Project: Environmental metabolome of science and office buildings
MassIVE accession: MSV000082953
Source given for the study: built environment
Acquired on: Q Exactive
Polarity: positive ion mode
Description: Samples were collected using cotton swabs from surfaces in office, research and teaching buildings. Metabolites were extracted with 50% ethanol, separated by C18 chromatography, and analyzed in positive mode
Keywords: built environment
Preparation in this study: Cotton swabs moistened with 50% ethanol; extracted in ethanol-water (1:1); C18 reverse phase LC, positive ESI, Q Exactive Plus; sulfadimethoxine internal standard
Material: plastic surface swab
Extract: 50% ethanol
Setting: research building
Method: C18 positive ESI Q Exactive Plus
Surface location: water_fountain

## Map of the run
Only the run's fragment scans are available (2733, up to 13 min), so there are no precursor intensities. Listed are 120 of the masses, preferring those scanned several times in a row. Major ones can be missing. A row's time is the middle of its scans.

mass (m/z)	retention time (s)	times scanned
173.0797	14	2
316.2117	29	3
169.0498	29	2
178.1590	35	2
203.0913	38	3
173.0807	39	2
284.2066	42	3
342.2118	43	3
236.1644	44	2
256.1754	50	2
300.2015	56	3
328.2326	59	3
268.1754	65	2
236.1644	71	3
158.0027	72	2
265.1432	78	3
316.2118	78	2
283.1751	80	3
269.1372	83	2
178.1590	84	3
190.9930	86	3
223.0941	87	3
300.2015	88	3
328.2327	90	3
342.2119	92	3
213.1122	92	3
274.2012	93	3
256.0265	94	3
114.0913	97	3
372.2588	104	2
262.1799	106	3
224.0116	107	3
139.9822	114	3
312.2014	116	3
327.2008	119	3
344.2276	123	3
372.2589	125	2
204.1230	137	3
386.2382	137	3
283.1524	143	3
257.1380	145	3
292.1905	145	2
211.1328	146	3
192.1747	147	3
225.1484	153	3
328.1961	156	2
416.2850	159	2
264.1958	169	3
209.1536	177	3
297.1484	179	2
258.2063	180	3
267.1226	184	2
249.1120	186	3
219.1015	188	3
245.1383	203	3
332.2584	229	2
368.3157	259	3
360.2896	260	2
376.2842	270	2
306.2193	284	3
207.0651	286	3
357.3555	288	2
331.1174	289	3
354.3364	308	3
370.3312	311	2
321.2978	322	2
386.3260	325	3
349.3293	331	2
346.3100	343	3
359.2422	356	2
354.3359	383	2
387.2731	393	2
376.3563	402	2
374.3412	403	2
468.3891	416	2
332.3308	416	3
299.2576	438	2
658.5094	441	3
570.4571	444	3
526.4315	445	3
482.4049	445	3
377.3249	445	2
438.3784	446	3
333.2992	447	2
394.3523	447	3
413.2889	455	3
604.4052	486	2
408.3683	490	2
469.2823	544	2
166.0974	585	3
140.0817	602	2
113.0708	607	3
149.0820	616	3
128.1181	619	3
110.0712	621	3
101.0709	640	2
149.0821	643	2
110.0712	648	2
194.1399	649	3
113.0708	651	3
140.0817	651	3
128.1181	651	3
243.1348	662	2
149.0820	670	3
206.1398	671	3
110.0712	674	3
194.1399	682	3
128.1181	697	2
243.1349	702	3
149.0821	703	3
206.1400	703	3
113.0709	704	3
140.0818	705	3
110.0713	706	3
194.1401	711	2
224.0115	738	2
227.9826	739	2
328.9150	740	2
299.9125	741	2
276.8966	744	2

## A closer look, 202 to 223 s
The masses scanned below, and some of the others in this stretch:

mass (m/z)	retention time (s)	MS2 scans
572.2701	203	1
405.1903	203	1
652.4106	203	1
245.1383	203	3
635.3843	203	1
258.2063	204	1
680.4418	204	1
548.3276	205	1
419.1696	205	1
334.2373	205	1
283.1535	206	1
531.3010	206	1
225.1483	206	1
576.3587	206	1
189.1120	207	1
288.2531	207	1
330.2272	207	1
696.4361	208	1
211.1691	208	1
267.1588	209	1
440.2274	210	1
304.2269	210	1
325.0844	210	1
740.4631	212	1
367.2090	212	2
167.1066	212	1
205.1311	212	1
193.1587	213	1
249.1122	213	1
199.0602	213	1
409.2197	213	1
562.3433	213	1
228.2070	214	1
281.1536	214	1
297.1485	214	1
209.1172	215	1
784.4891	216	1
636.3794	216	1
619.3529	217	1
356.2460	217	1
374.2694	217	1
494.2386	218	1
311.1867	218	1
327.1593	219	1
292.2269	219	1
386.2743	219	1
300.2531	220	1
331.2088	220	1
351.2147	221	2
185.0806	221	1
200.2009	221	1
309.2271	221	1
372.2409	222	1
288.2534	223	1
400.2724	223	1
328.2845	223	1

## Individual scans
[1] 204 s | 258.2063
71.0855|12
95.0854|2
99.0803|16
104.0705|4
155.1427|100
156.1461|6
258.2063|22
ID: Ion formula probably C14H28NO3+. Estimated probability 0.80.
Annotated peaks: 71.0855 C5H11+; 99.0803 C6H11O+; 155.1427 C10H19O+; 258.2063 C14H28NO3+ precursor

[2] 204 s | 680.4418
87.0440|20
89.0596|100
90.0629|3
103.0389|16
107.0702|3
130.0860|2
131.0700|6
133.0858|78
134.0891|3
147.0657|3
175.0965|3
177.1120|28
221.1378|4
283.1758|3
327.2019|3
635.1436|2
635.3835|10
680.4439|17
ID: Likely formula C30H62O15 ([M+NH4]+, ion C30H66NO15+). Estimated probability 0.86. Class: Organooxygen compounds.
Chance of each structure for C30H62O15 [M+NH4]+: CCOCCOCCOCCOCCOCCOCCOCCOCCOCCOCCOCCOCCOCCOCCO: 0.43; OCCOCCOCCOCCOCCOCCOCCCCOCCOCCOCCOCCOCCOCCOCCO: 0.17; not listed: 0.40
Annotated peaks: 87.0440 C4H7O2+; 89.0596 C4H9O2+; 103.0389 C4H7O3+; 131.0700 C6H11O3+; 133.0858 C6H13O3+; 177.1120 C8H17O4+; 221.1378 C10H21O5+; 635.3835 C28H59O15+ (C2H7N lost); 680.4439 C30H66NO15+ precursor

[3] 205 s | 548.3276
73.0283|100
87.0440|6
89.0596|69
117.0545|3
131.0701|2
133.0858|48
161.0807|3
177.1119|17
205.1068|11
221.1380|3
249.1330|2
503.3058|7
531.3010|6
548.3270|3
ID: Likely formula C23H46O13 ([M+NH4]+, ion C23H50NO13+). Estimated probability 0.88.
Chance of each structure for C23H46O13 [M+NH4]+: O=COCCOCCOCCOCCOCCOCCOCCOCCOCCOCCOCCO (in silico): 0.20; not listed: 0.80
Annotated peaks: 73.0283 C3H5O2+; 87.0440 C4H7O2+; 89.0596 C4H9O2+; 133.0858 C6H13O3+; 177.1119 C8H17O4+; 205.1068 C9H17O5+; 503.3058 C22H47O12+ (CH3NO lost); 531.3010 C23H47O13+ (NH3 lost); 548.3270 C23H50NO13+ precursor

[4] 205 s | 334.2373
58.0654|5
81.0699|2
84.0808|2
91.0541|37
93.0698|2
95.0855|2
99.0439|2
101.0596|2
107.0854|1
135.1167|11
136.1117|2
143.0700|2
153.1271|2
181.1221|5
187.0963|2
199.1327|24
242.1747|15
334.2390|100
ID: The ion is C20H32NO3+. Estimated probability 1.00.
Annotated peaks: 58.0654 C3H8N+; 81.0699 C6H9+; 84.0808 C5H10N+; 91.0541 C7H7+; 93.0698 C7H9+; 95.0855 C7H11+; 99.0439 C5H7O2+; 101.0596 C5H9O2+; 135.1167 C10H15+; 136.1117 C9H14N+; 143.0700 C7H11O3+; 153.1271 C10H17O+; 181.1221 C11H17O2+; 199.1327 C11H19O3+; 242.1747 C13H24NO3+ (C7H8 lost); 334.2390 C20H32NO3+ precursor

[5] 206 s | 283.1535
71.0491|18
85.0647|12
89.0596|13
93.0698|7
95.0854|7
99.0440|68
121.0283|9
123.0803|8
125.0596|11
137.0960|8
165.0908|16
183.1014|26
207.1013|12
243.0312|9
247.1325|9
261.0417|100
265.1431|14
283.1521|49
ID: Likely formula C15H22O5 ([M+H]+, ion C15H23O5+). This scan alone may not settle the call. Estimated probability 0.83.
Annotated peaks: 71.0491 C4H7O+; 85.0647 C5H9O+; 89.0596 C4H9O2+; 93.0698 C7H9+; 95.0854 C7H11+; 99.0440 C5H7O2+; 121.0283 C7H5O2+; 123.0803 C8H11O+; 125.0596 C7H9O2+; 137.0960 C9H13O+; 165.0908 C10H13O2+; 183.1014 C10H15O3+; 207.1013 C12H15O3+ (C3H8O2 lost); 247.1325 C15H19O3+ (2 H2O lost); 265.1431 C15H21O4+ (H2O lost); 283.1521 C15H23O5+ precursor

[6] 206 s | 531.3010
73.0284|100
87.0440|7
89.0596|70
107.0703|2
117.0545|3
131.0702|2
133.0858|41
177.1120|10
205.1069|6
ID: Comes out with scan 3, and the two masses fit one molecule, C23H46O13, as [M+NH4]+ there and [M+H]+ here. So this ion is probably C23H47O13+.
Chance of each structure for C23H46O13 [M+H]+: O=C(O)CCOCCOCCOCCOCCOCCOCCOCCOCCOCCOCCO: 0.11; O=COCCOCCOCCOCCOCCOCCOCCOCCOCCOCCOCCO (in silico): 0.07; COC(=O)COCCOCCOCCOCCOCCOCCOCCOCCOCCOCCO: 0.06; not listed: 0.76
Annotated peaks: 73.0284 C3H5O2+; 87.0440 C4H7O2+; 89.0596 C4H9O2+; 133.0858 C6H13O3+; 177.1120 C8H17O4+; 205.1069 C9H17O5+

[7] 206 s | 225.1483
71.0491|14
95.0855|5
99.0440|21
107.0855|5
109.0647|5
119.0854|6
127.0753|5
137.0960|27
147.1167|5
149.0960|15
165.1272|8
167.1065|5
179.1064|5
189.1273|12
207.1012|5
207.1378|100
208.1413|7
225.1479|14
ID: Likely formula C13H20O3 ([M+H]+, ion C13H21O3+). Estimated probability 0.92.
Annotated peaks: 71.0491 C4H7O+; 95.0855 C7H11+; 99.0440 C5H7O2+; 107.0855 C8H11+; 109.0647 C7H9O+; 119.0854 C9H11+; 127.0753 C7H11O2+ (C6H10O lost); 137.0960 C9H13O+ (C4H8O2 lost); 147.1167 C11H15+ (C2H6O3 lost); 149.0960 C10H13O+ (C3H8O2 lost); 165.1272 C11H17O+ (C2H4O2 lost); 167.1065 C10H15O2+ (C3H6O lost); 179.1064 C11H15O2+ (C2H6O lost); 189.1273 C13H17O+ (2 H2O lost); 207.1378 C13H19O2+ (H2O lost); 225.1479 C13H21O3+ precursor

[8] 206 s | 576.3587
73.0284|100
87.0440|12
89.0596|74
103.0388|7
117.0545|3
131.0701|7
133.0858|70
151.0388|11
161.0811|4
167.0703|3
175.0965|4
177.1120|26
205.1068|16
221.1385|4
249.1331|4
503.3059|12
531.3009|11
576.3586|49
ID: Ion formula probably C25H54NO13+. Estimated probability 0.73.
Chance of each structure for C25H50O13 [M+NH4]+: CCOC(=O)CCOCCOCCOCCOCCOCCOCCOCCOCCOCCOCCO: 0.24; OCCOCCOCCOCCOCCOCCOCCOCCOCCOCCOCCOCC1CO1: 0.17; not listed: 0.59
Annotated peaks: 73.0284 C3H5O2+; 87.0440 C4H7O2+; 89.0596 C4H9O2+; 103.0388 C4H7O3+; 131.0701 C6H11O3+; 133.0858 C6H13O3+; 151.0388 C8H7O3+; 175.0965 C8H15O4+; 177.1120 C8H17O4+; 205.1068 C9H17O5+; 221.1385 C10H21O5+; 503.3059 C22H47O12+ (C3H7NO lost); 531.3009 C23H47O13+ (C2H7N lost); 576.3586 C25H54NO13+ precursor

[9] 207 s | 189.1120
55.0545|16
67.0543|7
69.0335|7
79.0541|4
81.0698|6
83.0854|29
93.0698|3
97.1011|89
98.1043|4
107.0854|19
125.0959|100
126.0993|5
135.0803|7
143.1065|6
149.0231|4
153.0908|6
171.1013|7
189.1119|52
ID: Level 2: Azelaic acid | C9H16O4 | [M+H]+ | C(CCCCCCC(=O)O)C(=O)O.
Annotated peaks: 55.0545 C4H7+; 67.0543 C5H7+; 69.0335 C4H5O+; 79.0541 C6H7+; 81.0698 C6H9+; 83.0854 C6H11+; 93.0698 C7H9+; 97.1011 C7H13+ (C2H4O4 lost); 107.0854 C8H11+; 125.0959 C8H13O+ (CH2O2 + H2O lost); 135.0803 C9H11O+ (3 H2O lost); 143.1065 C8H15O2+ (CH2O2 lost); 153.0908 C9H13O2+ (2 H2O lost); 171.1013 C9H15O3+ (H2O lost); 189.1119 C9H17O4+ precursor

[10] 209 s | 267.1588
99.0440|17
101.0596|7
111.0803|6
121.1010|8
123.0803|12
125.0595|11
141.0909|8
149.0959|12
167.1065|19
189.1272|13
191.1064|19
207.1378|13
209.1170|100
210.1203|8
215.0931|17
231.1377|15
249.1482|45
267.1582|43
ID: The ion is C15H23O4+. Estimated probability 1.00.
Annotated peaks: 99.0440 C5H7O2+; 101.0596 C5H9O2+; 111.0803 C7H11O+; 121.1010 C9H13+; 123.0803 C8H11O+; 125.0595 C7H9O2+; 141.0909 C8H13O2+; 149.0959 C10H13O+; 167.1065 C10H15O2+; 189.1272 C13H17O+ (C2H6O3 lost); 191.1064 C12H15O2+ (C3H8O2 lost); 207.1378 C13H19O2+ (C2H4O2 lost); 209.1170 C12H17O3+ (C3H6O lost); 231.1377 C15H19O2+ (2 H2O lost); 249.1482 C15H21O3+ (H2O lost); 267.1582 C15H23O4+ precursor

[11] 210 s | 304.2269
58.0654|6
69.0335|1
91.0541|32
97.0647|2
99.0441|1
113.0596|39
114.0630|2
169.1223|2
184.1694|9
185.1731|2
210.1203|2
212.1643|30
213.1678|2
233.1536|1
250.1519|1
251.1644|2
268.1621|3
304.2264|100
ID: Ion formula probably C19H30NO2+. This scan alone may not settle the call. Estimated probability 0.84.
Annotated peaks: 58.0654 C3H8N+; 91.0541 C7H7+; 97.0647 C6H9O+; 113.0596 C6H9O2+; 169.1223 C10H17O2+; 184.1694 C11H22NO+; 212.1643 C12H22NO2+ (C7H8 lost); 304.2264 C19H30NO2+ precursor

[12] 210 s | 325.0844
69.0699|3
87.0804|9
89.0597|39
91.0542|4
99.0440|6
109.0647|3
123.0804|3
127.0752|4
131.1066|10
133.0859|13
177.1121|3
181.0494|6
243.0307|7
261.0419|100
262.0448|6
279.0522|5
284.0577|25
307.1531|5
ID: By mass alone: 133.0859 C6H13O3+, 99.0440 C5H7O2+, 89.0597 C4H9O2+, 87.0804 C5H11O+. Possible markers: 89.0597 (polyethylene glycol unit). No confident formula. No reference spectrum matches.

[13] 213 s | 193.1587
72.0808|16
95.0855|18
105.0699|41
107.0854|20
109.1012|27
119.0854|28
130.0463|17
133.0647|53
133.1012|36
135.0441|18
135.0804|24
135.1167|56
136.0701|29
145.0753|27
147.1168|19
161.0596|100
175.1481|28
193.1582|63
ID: The ion is C13H21O+. Estimated probability 1.00.
Annotated peaks: 95.0855 C7H11+ (C6H10O lost); 105.0699 C8H9+ (C5H12O lost); 107.0854 C8H11+ (C5H10O lost); 109.1012 C8H13+ (C5H8O lost); 119.0854 C9H11+ (C4H10O lost); 133.1012 C10H13+ (C3H8O lost); 135.0804 C9H11O+ (C4H10 lost); 135.1167 C10H15+ (C3H6O lost); 147.1168 C11H15+ (C2H6O lost); 175.1481 C13H19+ (H2O lost); 193.1582 C13H21O+ precursor

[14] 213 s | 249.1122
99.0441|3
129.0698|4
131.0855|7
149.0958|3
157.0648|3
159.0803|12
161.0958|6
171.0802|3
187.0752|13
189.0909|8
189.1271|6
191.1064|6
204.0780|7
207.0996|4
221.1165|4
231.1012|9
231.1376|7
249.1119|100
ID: The ion is C14H17O4+. Estimated probability 1.00.
Annotated peaks: 99.0441 C5H7O2+; 129.0698 C10H9+; 131.0855 C10H11+; 149.0958 C10H13O+; 157.0648 C11H9O+ (C3H8O3 lost); 159.0803 C11H11O+ (C3H6O3 lost); 161.0958 C11H13O+ (C3H4O3 lost); 171.0802 C12H11O+ (C2H6O3 lost); 187.0752 C12H11O2+ (C2H6O2 lost); 189.0909 C12H13O2+ (C2H4O2 lost); 191.1064 C12H15O2+ (C2H2O2 lost); 204.0780 C12H12O3+•; 221.1165 C13H17O3+ (CO lost); 231.1012 C14H15O3+ (H2O lost); 249.1119 C14H17O4+ precursor

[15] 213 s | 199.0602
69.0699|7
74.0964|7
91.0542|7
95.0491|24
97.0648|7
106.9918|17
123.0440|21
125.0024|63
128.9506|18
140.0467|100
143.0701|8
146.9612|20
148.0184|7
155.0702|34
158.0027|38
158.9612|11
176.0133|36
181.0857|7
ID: Likely formula C9H10O5 ([M+H]+, ion C9H11O5+).

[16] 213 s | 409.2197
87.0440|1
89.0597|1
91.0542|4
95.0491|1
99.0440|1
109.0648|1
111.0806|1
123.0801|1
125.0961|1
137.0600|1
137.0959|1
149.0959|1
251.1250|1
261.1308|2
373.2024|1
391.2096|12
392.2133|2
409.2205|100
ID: Likely formula C20H34O7 ([M+Na]+, ion C20H34NaO7+). Estimated probability 0.87.
Annotated peaks: 87.0440 C4H7O2+; 89.0597 C4H9O2+; 91.0542 C7H7+; 95.0491 C6H7O+; 99.0440 C5H7O2+; 109.0648 C7H9O+; 111.0806 C7H11O+; 123.0801 C8H11O+; 125.0961 C8H13O+; 137.0600 C8H9O2+; 137.0959 C9H13O+; 149.0959 C10H13O+; 251.1250 C12H20NaO4+; 261.1308 C10H22NaO6+; 391.2096 C20H32NaO6+ (H2O lost); 409.2205 C20H34NaO7+ precursor

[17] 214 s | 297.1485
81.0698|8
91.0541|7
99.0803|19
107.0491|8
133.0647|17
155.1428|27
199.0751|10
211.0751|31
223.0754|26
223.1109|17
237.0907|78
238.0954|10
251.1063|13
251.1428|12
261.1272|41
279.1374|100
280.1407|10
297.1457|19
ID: The ion is C19H21O3+. Estimated probability 1.00.
Annotated peaks: 81.0698 C6H9+; 91.0541 C7H7+; 99.0803 C6H11O+; 107.0491 C7H7O+; 133.0647 C9H9O+; 199.0751 C13H11O2+ (C6H10O lost); 211.0751 C14H11O2+ (C5H10O lost); 223.0754 C15H11O2+ (C4H10O lost); 223.1109 C16H15O+ (C3H6O2 lost); 237.0907 C16H13O2+ (C3H8O lost); 251.1063 C17H15O2+ (C2H6O lost); 251.1428 C18H19O+ (CH2O2 lost); 261.1272 C19H17O+ (2 H2O lost); 279.1374 C19H19O2+ (H2O lost); 297.1457 C19H21O3+ precursor

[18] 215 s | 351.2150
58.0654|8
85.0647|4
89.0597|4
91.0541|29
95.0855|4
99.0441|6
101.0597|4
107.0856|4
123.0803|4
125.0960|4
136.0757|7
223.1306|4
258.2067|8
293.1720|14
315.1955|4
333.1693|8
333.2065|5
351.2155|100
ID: Likely formula C18H32O5 ([M+Na]+, ion C18H32NaO5+). This scan alone may not settle the call. Estimated probability 0.79.
Annotated peaks: 85.0647 C5H9O+; 91.0541 C7H7+; 95.0855 C7H11+; 99.0441 C5H7O2+; 101.0597 C5H9O2+; 107.0856 C8H11+; 123.0803 C8H11O+; 125.0960 C8H13O+; 223.1306 C11H20NaO3+; 293.1720 C15H26NaO4+ (C3H6O lost); 351.2155 C18H32NaO5+ precursor

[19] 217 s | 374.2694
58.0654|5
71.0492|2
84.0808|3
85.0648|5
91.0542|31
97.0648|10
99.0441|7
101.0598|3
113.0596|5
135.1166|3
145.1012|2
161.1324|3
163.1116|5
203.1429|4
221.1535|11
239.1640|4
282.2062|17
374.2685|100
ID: Candidate ion formulas, none certain: C23H36NO3+ 0.83. The first would be C23H35NO3 as [M+H]+. If C23H36NO3+: assigned product ions: 282.2062 C16H28NO3+, 239.1640 C14H23O3+, 221.1535 C14H21O2+, 203.1429 C14H19O+, 163.1116 C11H15O+, 161.1324 C12H17+, 145.1012 C11H13+, 135.1166 C10H15+, 113.0596 C6H9O2+, 101.0598 C5H9O2+, 99.0441 C5H7O2+, 97.0648 C6H9O+, 91.0542 C7H7+, 85.0648 C5H9O+, 84.0808 C5H10N+, 71.0492 C4H7O+, 58.0654 C3H8N+. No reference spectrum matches.

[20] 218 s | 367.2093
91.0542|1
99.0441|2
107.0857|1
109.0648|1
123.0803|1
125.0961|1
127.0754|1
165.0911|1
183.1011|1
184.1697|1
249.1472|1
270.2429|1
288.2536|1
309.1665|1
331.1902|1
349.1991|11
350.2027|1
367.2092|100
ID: Ion formula probably C18H32NaO6+. Estimated probability 0.80.
Annotated peaks: 91.0542 C7H7+; 99.0441 C5H7O2+; 107.0857 C8H11+; 109.0648 C7H9O+; 123.0803 C8H11O+; 125.0961 C8H13O+; 127.0754 C7H11O2+; 165.0911 C10H13O2+; 183.1011 C10H15O3+; 309.1665 C15H26NaO5+ (C3H6O lost); 349.1991 C18H30NaO5+ (H2O lost); 367.2092 C18H32NaO6+ precursor

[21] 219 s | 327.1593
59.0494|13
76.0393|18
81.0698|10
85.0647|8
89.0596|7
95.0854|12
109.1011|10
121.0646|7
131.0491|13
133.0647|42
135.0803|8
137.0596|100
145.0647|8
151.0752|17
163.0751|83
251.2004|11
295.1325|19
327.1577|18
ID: The ion is C20H23O4+. Estimated probability 1.00.
Annotated peaks: 59.0494 C3H7O+; 81.0698 C6H9+; 85.0647 C5H9O+; 95.0854 C7H11+; 109.1011 C8H13+; 121.0646 C8H9O+; 131.0491 C9H7O+; 133.0647 C9H9O+; 135.0803 C9H11O+; 137.0596 C8H9O2+; 145.0647 C10H9O+; 151.0752 C9H11O2+; 163.0751 C10H11O2+; 295.1325 C19H19O3+ (CH4O lost); 327.1577 C20H23O4+ precursor

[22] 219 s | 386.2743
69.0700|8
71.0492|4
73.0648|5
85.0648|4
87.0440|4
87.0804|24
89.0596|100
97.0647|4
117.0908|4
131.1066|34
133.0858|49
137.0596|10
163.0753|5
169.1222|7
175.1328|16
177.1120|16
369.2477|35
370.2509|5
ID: [M+NH4]+ of C17H36O8; best candidate, uncertain: CCCOCCOCCOCCOCCOCCOCCOCCO. Estimated probability 0.62. Class: Organooxygen compounds.
Chance of each structure for C17H36O8 [M+NH4]+: CCCOCCOCCOCCOCCOCCOCCOCCO: 0.62; CC(C)OCCOCCOCCOCCOCCOCCOCCO: 0.06; not listed: 0.32
Annotated peaks: 69.0700 C5H9+; 73.0648 C4H9O+; 87.0440 C4H7O2+; 87.0804 C5H11O+; 89.0596 C4H9O2+; 97.0647 C6H9O+; 131.1066 C7H15O2+; 133.0858 C6H13O3+; 137.0596 C8H9O2+; 163.0753 C10H11O2+; 169.1222 C10H17O2+; 175.1328 C9H19O3+; 177.1120 C8H17O4+; 369.2477 C17H37O8+ (NH3 lost)

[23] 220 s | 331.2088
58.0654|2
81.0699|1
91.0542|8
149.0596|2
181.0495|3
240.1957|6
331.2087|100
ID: The ion is C15H32NaO6+. This ion alone may not settle the call.

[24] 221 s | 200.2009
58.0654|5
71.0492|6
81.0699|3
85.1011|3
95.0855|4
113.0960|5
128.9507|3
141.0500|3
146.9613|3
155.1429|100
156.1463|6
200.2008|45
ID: The ion is C12H26NO+. Estimated probability 1.00.
Annotated peaks: 58.0654 C3H8N+; 71.0492 C4H7O+; 95.0855 C7H11+; 113.0960 C7H13O+ (C5H13N lost); 155.1429 C10H19O+ (C2H7N lost); 200.2008 C12H26NO+ precursor

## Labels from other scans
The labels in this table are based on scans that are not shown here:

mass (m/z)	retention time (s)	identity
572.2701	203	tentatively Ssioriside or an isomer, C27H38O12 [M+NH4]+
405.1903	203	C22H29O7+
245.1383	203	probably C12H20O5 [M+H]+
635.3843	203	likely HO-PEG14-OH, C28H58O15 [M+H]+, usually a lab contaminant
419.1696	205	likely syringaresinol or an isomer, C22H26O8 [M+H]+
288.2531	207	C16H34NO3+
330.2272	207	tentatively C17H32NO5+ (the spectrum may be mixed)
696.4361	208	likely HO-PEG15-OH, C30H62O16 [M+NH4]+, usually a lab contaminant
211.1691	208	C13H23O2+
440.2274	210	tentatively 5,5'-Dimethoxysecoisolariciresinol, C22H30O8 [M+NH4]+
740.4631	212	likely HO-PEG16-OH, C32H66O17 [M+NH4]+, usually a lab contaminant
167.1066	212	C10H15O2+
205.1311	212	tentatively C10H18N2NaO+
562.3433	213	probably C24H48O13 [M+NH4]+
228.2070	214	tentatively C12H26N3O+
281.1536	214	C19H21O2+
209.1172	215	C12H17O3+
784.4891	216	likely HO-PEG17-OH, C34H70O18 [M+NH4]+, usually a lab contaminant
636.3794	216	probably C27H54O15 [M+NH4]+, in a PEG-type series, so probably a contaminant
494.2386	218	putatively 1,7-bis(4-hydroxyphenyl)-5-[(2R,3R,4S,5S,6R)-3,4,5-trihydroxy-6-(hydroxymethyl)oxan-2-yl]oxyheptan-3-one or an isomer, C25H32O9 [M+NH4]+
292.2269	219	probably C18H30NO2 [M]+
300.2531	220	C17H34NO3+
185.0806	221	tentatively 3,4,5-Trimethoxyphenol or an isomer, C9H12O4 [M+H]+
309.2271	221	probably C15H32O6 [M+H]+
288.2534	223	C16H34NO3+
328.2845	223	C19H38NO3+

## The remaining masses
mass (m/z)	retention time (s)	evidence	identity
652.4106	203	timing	probably [M+NH4]+ of the molecule that gives 635.3843 (likely HO-PEG14-OH), usually a lab contaminant
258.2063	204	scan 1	tentatively C14H28NO3+
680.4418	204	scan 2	probably C30H62O15 [M+NH4]+, in a PEG-type series, so probably a contaminant
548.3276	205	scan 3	probably C23H46O13 [M+NH4]+, in a PEG-type series, so probably a contaminant
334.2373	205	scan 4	C20H32NO3+
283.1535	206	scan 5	probably C15H22O5 [M+H]+
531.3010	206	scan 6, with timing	probably [M+H]+ of the molecule that gives 548.3276 (C23H46O13), in a PEG-type series, so probably a contaminant
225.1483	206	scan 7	probably C13H20O3 [M+H]+
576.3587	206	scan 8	tentatively C25H54NO13+, in a PEG-type series, so probably a contaminant
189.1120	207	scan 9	putatively Azelaic acid, C9H16O4 [M+H]+
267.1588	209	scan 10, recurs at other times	C15H23O4+ (perhaps background, or a peak's tail)
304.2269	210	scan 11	tentatively C19H30NO2+
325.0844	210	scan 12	not assigned
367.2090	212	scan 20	tentatively C18H32NaO6+
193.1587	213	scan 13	C13H21O+
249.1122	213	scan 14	C14H17O4+
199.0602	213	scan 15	probably C9H10O5 [M+H]+
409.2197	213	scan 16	probably C20H34O7 [M+Na]+
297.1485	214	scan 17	C19H21O3+
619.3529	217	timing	probably [M+H]+ of the molecule that gives 636.3794 (C27H54O15), in a PEG-type series, so probably a contaminant
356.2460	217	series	likely an ethoxylated polymer, one of a series 44.026 Da apart in neutral mass
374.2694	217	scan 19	not assigned
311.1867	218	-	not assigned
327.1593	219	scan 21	C20H23O4+
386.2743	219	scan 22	tentatively CCCOCCOCCOCCOCCOCCOCCOCCO, C17H36O8 [M+NH4]+, usually a lab contaminant
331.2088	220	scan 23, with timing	probably [M+Na]+ of the molecule that gives 309.2271 (C15H32O6)
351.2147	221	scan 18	probably C18H32O5 [M+Na]+
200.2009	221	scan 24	C12H26NO+
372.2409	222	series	likely an ethoxylated polymer, one of a series 44.026 Da apart in neutral mass
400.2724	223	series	likely an ethoxylated polymer, one of a series 44.026 Da apart in neutral mass

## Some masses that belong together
- At 203 s, 2 masses probably come from one molecule, likely HO-PEG14-OH (C28H58O15), usually a lab contaminant: 635.3843 [M+H]+ and 652.4106 [M+NH4]+.
- At 205 s, 2 masses probably come from one molecule, C23H46O13, in a PEG-type series, so probably a contaminant: 548.3276 [M+NH4]+ and 531.3010 [M+H]+.
- At 216 s, 2 masses probably come from one molecule, C27H54O15, in a PEG-type series, so probably a contaminant: 636.3794 [M+NH4]+ and 619.3529 [M+H]+.
- At 221 s, 2 masses probably come from one molecule, C15H32O6: 309.2271 [M+H]+ and 331.2088 [M+Na]+.